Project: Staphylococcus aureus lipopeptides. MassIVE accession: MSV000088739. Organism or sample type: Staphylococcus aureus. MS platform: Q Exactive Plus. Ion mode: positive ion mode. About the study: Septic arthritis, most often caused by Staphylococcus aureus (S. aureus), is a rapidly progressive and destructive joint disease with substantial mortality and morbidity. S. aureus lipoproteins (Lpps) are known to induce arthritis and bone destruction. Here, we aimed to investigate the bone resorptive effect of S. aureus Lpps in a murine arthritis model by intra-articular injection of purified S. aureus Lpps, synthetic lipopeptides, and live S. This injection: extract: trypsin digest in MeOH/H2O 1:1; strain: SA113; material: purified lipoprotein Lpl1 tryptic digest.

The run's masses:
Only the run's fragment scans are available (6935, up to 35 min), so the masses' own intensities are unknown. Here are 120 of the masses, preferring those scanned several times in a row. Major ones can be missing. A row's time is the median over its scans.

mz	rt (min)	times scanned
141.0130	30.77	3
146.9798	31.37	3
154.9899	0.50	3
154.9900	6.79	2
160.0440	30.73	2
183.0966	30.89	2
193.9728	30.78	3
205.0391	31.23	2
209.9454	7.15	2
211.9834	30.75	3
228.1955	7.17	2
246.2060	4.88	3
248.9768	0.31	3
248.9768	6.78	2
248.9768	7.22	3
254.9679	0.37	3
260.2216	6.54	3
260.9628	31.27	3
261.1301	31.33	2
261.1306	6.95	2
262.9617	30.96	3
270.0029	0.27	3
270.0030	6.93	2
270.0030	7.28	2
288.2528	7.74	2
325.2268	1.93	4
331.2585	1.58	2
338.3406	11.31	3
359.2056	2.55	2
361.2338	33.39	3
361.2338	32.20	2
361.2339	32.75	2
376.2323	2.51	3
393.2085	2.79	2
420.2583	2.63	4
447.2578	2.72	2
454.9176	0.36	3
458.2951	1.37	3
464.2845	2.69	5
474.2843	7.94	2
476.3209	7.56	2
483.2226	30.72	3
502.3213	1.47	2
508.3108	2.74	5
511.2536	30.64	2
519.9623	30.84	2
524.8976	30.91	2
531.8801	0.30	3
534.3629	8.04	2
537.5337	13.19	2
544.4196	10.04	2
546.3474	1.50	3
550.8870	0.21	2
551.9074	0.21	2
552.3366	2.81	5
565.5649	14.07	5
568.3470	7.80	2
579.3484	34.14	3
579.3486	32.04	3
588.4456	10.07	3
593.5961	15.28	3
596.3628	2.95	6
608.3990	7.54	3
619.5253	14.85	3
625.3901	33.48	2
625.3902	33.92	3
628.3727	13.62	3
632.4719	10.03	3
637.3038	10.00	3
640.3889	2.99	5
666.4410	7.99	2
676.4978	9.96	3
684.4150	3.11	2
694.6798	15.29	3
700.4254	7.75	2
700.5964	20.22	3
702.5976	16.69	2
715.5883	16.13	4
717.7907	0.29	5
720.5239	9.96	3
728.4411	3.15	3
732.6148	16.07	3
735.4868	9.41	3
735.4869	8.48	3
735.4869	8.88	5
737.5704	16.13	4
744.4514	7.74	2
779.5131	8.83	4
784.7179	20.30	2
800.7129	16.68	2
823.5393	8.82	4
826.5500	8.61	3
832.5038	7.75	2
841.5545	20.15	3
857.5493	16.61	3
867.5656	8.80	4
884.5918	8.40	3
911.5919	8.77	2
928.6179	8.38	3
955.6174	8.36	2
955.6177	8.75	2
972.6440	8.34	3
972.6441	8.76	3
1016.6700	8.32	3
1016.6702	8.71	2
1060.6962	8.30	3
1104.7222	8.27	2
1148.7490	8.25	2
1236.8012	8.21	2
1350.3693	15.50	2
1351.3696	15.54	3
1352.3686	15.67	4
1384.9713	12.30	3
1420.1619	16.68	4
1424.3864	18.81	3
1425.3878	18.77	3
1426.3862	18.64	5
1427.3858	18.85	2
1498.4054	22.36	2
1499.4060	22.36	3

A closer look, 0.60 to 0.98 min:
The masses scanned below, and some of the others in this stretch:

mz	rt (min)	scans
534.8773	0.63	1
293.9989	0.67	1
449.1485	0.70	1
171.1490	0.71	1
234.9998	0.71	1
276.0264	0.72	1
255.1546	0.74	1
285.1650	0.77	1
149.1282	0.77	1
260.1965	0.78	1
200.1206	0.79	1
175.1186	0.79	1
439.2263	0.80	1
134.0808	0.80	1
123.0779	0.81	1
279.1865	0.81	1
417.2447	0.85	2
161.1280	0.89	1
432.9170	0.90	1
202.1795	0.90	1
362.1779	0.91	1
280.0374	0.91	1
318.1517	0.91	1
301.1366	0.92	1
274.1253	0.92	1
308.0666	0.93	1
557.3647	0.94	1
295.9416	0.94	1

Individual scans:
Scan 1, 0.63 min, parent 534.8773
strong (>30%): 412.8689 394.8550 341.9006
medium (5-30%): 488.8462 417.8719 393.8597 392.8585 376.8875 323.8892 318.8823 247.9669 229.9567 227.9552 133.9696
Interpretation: Reads as inorganic or metal-containing ion. Confidence 0.80.

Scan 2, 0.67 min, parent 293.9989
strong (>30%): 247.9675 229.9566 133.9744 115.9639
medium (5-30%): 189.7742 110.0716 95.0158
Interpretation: Reads as inorganic or metal-containing ion. Confidence 0.80.

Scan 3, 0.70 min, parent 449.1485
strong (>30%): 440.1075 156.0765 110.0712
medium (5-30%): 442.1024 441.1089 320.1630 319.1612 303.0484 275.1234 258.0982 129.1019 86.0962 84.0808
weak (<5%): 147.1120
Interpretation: Small ions: 156.0765 C6H10N3O2+, 129.1019 C6H13N2O+, 110.0712 C5H8N3+, 86.0962 C5H12N+, 84.0808 C5H10N+. Possible markers: 110.0712 (histidine immonium), 84.0808 (lysine or pipecolate immonium).

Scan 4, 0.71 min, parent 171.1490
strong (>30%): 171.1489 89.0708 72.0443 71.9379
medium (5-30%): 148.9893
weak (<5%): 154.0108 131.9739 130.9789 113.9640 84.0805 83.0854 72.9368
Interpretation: Likely formula C9H18N2O ([M+H]+, ion C9H19N2O+). Confidence 0.93.
Fragment ions:
  m/z 171.1489 C9H19N2O+ precursor
  m/z 89.0708 C3H9N2O+
  m/z 84.0805 C5H10N+
  m/z 83.0854 C6H11+
  m/z 72.0443 C3H6NO+
Candidates for C9H18N2O [M+H]+, with the chance of each:
  3-Cyclohexyl-1,1-dimethylurea, CN(C)C(=O)NC1CCCCC1: 0.14
  not listed: 0.86

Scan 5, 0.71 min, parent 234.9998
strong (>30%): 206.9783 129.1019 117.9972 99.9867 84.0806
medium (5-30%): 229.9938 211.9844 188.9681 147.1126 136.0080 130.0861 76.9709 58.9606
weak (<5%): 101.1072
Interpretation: Reads as inorganic or metal-containing ion. Confidence 0.80.

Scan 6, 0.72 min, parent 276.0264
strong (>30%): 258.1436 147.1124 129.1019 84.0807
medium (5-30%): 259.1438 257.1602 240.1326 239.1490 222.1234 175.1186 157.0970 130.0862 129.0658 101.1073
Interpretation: Small ions: 129.0658 C5H9N2O2+, 84.0807 C5H10N+. Possible markers: 84.0807 (lysine or pipecolate immonium).

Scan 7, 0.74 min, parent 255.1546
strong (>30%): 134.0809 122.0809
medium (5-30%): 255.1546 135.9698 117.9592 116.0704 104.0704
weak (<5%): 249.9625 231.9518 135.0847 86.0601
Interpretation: Likely formula C9H22N2O6 ([M+H]+, ion C9H23N2O6+). Confidence 0.95.
Fragment ions:
  m/z 255.1546 C9H23N2O6+ precursor
  m/z 134.0809 C5H12NO3+
  m/z 122.0809 C4H12NO3+
  m/z 116.0704 C5H10NO2+
  m/z 104.0704 C4H10NO2+
Candidates for C9H22N2O6 [M+H]+, with the chance of each:
  OCC(CO)(CO)NCNC(CO)(CO)CO (in silico): 0.21
  not listed: 0.79

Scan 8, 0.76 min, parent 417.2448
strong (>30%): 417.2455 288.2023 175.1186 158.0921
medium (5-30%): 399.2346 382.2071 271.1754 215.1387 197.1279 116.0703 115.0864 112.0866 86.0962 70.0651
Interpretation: Tentatively isoleucylglutamylarginine, CCC(C)C(N)C(=O)NC(CCC(=O)O)C(=O)NC(CCCN=C(N)N)C(=O)O or a related isomer (C17H32N6O6, [M+H]+). Confidence 0.52. Class: Polypeptides.
Fragment ions:
  m/z 417.2455 C17H33N6O6+ precursor
  m/z 399.2346 C17H31N6O5+
  m/z 382.2071 C17H28N5O5+
  m/z 288.2023 C12H26N5O3+
  m/z 271.1754 C12H23N4O3+
  m/z 215.1387 C10H19N2O3+
  m/z 197.1279 C10H17N2O2+
  m/z 175.1186 C6H15N4O2+
  m/z 158.0921 C6H12N3O2+
  m/z 116.0703 C5H10NO2+
  m/z 115.0864 C5H11N2O+
  m/z 112.0866 C5H10N3+
  m/z 86.0962 C5H12N+
  m/z 70.0651 C4H8N+

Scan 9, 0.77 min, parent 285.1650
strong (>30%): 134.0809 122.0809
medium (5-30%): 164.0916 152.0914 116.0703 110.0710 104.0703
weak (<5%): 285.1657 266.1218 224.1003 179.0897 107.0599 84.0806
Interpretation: Likely formula C10H24N2O7 ([M+H]+, ion C10H25N2O7+). Confidence 0.78.
Fragment ions:
  m/z 285.1657 C10H25N2O7+ precursor
  m/z 164.0916 C6H14NO4+
  m/z 152.0914 C5H14NO4+
  m/z 134.0809 C5H12NO3+
  m/z 122.0809 C4H12NO3+
  m/z 116.0703 C5H10NO2+
  m/z 104.0703 C4H10NO2+
Candidates for C10H24N2O7 [M+H]+, with the chance of each:
  OCC(CO)(CO)NCOCNC(CO)(CO)CO (in silico): 0.13
  not listed: 0.87

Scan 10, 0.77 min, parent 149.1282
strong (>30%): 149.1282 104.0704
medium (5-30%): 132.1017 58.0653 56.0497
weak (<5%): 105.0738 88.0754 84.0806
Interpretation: Likely formula C6H16N2O2 ([M+H]+, ion C6H17N2O2+). Confidence 0.94. Class: Organonitrogen compounds.
Fragment ions:
  m/z 149.1282 C6H17N2O2+ precursor
  m/z 132.1017 C6H14NO2+
  m/z 104.0704 C4H10NO2+
  m/z 58.0653 C3H8N+
  m/z 56.0497 C3H6N+
Candidates for C6H16N2O2 [M+H]+, with the chance of each:
  CC(NCCCN)C(O)O: 0.33
  2-amino-2-[(dimethylamino)methyl]propane-1,3-diol, CN(C)CC(N)(CO)CO: 0.11
  not listed: 0.56

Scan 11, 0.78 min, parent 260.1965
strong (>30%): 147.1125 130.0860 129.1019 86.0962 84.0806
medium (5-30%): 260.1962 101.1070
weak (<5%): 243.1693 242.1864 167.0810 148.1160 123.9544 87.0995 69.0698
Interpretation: Likely formula C12H25N3O3 ([M+H]+, ion C12H26N3O3+). Confidence 1.00. Class: Carboxylic acids and derivatives.
Fragment ions:
  m/z 260.1962 C12H26N3O3+ precursor
  m/z 147.1125 C6H15N2O2+
  m/z 130.0860 C6H12NO2+
  m/z 129.1019 C6H13N2O+
  m/z 101.1070 C5H13N2+
  m/z 86.0962 C5H12N+
  m/z 84.0806 C5H10N+
Candidates for C12H25N3O3 [M+H]+, with the chance of each:
  isoleucyl-lysine, CCC(C)C(N)C(=O)NC(CCCCN)C(=O)O: 0.20
  leucyllysine, CC(C)CC(N)C(=O)NC(CCCCN)C(=O)O: 0.12
  not listed: 0.68

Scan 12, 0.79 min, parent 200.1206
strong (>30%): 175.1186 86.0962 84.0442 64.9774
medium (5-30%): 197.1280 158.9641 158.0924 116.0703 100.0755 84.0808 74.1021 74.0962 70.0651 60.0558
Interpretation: Small ions: 86.0962 C5H12N+, 84.0808 C5H10N+, 74.0962 C4H12N+, 70.0651 C4H8N+. Possible markers: 86.0962 (leucine or isoleucine immonium).

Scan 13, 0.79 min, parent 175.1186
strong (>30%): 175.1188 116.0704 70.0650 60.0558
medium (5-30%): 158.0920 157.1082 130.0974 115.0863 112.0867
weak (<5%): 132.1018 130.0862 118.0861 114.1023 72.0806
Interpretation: Arginine, C6H14N4O2, [M+H]+, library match (level 2). SMILES N=C(N)NCCCC(N)C(=O)O.
Fragment ions:
  m/z 175.1188 C6H15N4O2+ precursor
  m/z 158.0920 C6H12N3O2+
  m/z 157.1082 C6H13N4O+
  m/z 130.0974 C5H12N3O+
  m/z 116.0704 C5H10NO2+ (piece *CCCC(N)C(=O)O)
  m/z 115.0863 C5H11N2O+
  m/z 114.1023 C5H12N3+
  m/z 112.0867 C5H10N3+
  m/z 72.0806 C4H10N+
  m/z 70.0650 C4H8N+

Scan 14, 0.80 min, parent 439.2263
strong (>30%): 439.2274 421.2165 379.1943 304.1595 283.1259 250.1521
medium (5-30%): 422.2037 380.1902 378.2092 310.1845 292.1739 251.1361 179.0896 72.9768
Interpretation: Elutes with scan 8, and together they fit one molecule, C17H32N6O6, as [M+H]+ there and [M+Na]+ here. So this ion is probably C17H32N6NaO6+.
Fragment ions:
  m/z 439.2274 C17H32N6NaO6+ precursor
  m/z 421.2165 C17H30N6NaO5+
  m/z 379.1943 C16H28N4NaO5+
  m/z 378.2092 C16H29N5NaO4+
  m/z 310.1845 C12H25N5NaO3+
  m/z 283.1259 C11H20N2NaO5+
  m/z 251.1361 C11H20N2NaO3+
  m/z 250.1521 C11H21N3NaO2+
  m/z 179.0896 C6H12N4NaO+

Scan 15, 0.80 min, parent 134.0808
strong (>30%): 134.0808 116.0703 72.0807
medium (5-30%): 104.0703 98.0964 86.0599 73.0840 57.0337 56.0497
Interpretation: Ion formula C5H12NO3+; adduct and structure open. Confidence 0.99.
Fragment ions:
  m/z 134.0808 C5H12NO3+ precursor
  m/z 116.0703 C5H10NO2+
  m/z 104.0703 C4H10NO2+
  m/z 86.0599 C4H8NO+
  m/z 72.0807 C4H10N+
  m/z 57.0337 C3H5O+
  m/z 56.0497 C3H6N+

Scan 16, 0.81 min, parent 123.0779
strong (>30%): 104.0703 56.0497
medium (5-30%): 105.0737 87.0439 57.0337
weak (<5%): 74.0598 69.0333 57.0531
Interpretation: Small ions: 57.0337 C3H5O+, 56.0497 C3H6N+.

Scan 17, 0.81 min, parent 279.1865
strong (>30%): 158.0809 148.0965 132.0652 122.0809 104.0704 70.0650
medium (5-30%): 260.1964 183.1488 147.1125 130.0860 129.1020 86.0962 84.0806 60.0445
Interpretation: Small ions: 147.1125 C6H15N2O2+, 130.0860 C6H12NO2+, 129.1020 C6H13N2O+, 104.0704 C4H10NO2+, 86.0962 C5H12N+, 84.0806 C5H10N+, 70.0650 C4H8N+, 60.0445 C2H6NO+. Possible markers: 86.0962 (leucine or isoleucine immonium), 84.0806 (lysine or pipecolate immonium), 70.0650 (proline immonium).

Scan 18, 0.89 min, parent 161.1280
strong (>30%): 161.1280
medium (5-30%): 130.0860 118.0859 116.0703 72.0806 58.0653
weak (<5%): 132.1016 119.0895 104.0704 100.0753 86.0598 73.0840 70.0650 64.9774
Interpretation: Ion formula C7H17N2O2+; adduct and structure open. Confidence 0.99.
Fragment ions:
  m/z 161.1280 C7H17N2O2+ precursor
  m/z 130.0860 C6H12NO2+
  m/z 118.0859 C5H12NO2+
  m/z 116.0703 C5H10NO2+
  m/z 104.0704 C4H10NO2+
  m/z 72.0806 C4H10N+
  m/z 58.0653 C3H8N+

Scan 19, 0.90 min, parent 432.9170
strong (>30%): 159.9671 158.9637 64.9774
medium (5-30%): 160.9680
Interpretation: Reads as inorganic or metal-containing ion. Confidence 0.65.

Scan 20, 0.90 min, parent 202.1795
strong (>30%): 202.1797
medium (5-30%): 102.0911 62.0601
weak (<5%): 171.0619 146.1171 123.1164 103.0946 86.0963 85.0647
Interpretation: [M+H]+ of C11H23NO2, probably 4-Hydroxy-1-(2-hydroxyethyl)-2,2,6,6-tetramethylpiperidine, CC1(C)CC(O)CC(C)(C)N1CCO. Confidence 0.78. Class: Piperidines.
Fragment ions:
  m/z 202.1797 C11H24NO2+ precursor
  m/z 146.1171 C7H16NO2+
  m/z 123.1164 C9H15+
  m/z 102.0911 C5H12NO+
  m/z 85.0647 C5H9O+
  m/z 62.0601 C2H8NO+
Candidates for C11H23NO2 [M+H]+, with the chance of each:
  4-Hydroxy-1-(2-hydroxyethyl)-2,2,6,6-tetramethylpiperidine, CC1(C)CC(O)CC(C)(C)N1CCO: 0.78
  1-(2-hydroxyethyl)-2,2,5,6-tetramethylpiperidin-4-ol, CC1C(O)CC(C)(C)N(CCO)C1C: 0.04
  1-(2-hydroxyethyl)-2,2,5,5-tetramethylpiperidin-4-ol, CC1(C)CN(CCO)C(C)(C)CC1O: 0.04
  not listed: 0.14

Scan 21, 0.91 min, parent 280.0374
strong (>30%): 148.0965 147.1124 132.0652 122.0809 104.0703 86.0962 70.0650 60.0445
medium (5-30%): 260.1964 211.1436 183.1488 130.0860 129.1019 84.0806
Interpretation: Small ions: 70.0650 C4H8N+, 60.0445 C2H6NO+. Possible markers: 70.0650 (proline immonium).

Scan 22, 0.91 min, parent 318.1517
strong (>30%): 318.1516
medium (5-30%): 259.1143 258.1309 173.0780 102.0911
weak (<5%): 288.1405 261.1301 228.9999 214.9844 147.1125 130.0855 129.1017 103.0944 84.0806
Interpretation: Mass differences fit CH2O to 288.1405, C2H4O2 to 258.1309. Small ions: 147.1125 C6H15N2O2+, 130.0855 C6H12NO2+, 129.1017 C6H13N2O+, 102.0911 C5H12NO+, 84.0806 C5H10N+.

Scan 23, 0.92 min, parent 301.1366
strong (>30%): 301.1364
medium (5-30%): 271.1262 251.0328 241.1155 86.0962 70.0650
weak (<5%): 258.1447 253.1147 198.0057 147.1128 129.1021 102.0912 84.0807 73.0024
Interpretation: Mass differences fit CH2O to 271.1262, C2H4O2 to 241.1155. Small ions: 147.1128 C6H15N2O2+, 129.1021 C6H13N2O+, 102.0912 C5H12NO+, 86.0962 C5H12N+, 84.0807 C5H10N+, 70.0650 C4H8N+. Possible markers: 86.0962 (leucine or isoleucine immonium), 70.0650 (proline immonium).

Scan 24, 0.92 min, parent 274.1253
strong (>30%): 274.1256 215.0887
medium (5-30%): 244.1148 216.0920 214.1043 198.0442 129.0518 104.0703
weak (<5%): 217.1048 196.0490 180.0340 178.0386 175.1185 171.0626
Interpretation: Mass differences fit CH2O to 244.1148, C2H4O2 to 214.1043. Small ions: 104.0703 C4H10NO2+. Tentative formulas, best first: C16H20NOS+, score 0.13.

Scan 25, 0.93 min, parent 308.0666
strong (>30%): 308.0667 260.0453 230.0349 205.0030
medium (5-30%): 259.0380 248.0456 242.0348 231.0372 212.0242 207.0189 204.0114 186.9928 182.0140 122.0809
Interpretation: Mass differences fit C2H4O2 to 248.0456.

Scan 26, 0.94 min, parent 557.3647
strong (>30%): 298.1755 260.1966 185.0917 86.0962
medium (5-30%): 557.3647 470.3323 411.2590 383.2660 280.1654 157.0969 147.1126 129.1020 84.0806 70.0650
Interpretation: Likely formula C26H48N6O7 ([M+H]+, ion C26H49N6O7+). Confidence 0.80.
Fragment ions:
  m/z 557.3647 C26H49N6O7+ precursor
  m/z 470.3323 C23H44N5O5+
  m/z 411.2590 C20H35N4O5+
  m/z 298.1755 C14H24N3O4+
  m/z 280.1654 C14H22N3O3+
  m/z 260.1966 C12H26N3O3+
  m/z 185.0917 C8H13N2O3+
  m/z 157.0969 C7H13N2O2+
  m/z 147.1126 C6H15N2O2+
  m/z 129.1020 C6H13N2O+
  m/z 86.0962 C5H12N+
  m/z 84.0806 C5H10N+
  m/z 70.0650 C4H8N+

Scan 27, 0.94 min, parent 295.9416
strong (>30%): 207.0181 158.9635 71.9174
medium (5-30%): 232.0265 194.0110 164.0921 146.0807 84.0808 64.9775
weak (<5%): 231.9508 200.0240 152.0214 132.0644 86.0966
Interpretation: Small ions: 84.0808 C5H10N+.

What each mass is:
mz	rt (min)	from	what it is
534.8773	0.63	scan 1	probably an inorganic or metal-containing ion
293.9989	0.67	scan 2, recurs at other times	probably an inorganic or metal-containing ion (perhaps background, or a peak's tail)
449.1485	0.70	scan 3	unknown
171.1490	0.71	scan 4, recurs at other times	probably C9H18N2O [M+H]+ (perhaps background, or a peak's tail)
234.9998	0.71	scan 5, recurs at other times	probably an inorganic or metal-containing ion (perhaps background, or a peak's tail)
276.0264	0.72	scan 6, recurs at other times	unknown (perhaps background, or a peak's tail)
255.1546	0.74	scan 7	probably C9H22N2O6 [M+H]+
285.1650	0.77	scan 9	probably C10H24N2O7 [M+H]+
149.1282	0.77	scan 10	probably C6H16N2O2 [M+H]+
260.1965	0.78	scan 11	probably C12H25N3O3 [M+H]+
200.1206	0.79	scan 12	unknown
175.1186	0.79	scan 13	putatively Arginine, C6H14N4O2 [M+H]+
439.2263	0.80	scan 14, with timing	probably [M+Na]+ of the molecule that gives 417.2447 (tentatively isoleucylglutamylarginine or an isomer)
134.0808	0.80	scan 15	C5H12NO3+
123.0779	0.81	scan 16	unknown
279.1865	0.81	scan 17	unknown
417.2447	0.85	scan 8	tentatively isoleucylglutamylarginine or an isomer, C17H32N6O6 [M+H]+
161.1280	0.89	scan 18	C7H17N2O2+
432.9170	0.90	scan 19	probably an inorganic or metal-containing ion
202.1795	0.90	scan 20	likely 4-Hydroxy-1-(2-hydroxyethyl)-2,2,6,6-tetramethylpiperidine, C11H23NO2 [M+H]+, usually a lab contaminant
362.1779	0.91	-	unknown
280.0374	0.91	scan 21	unknown
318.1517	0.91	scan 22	unknown
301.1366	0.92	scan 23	unknown
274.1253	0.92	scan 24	unknown
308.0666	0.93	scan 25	unknown
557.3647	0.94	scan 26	probably C26H48N6O7 [M+H]+
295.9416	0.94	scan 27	unknown

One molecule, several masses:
- At 0.85 min, 2 masses probably come from one molecule, tentatively isoleucylglutamylarginine or an isomer (C17H32N6O6): 417.2447 [M+H]+ and 439.2263 [M+Na]+.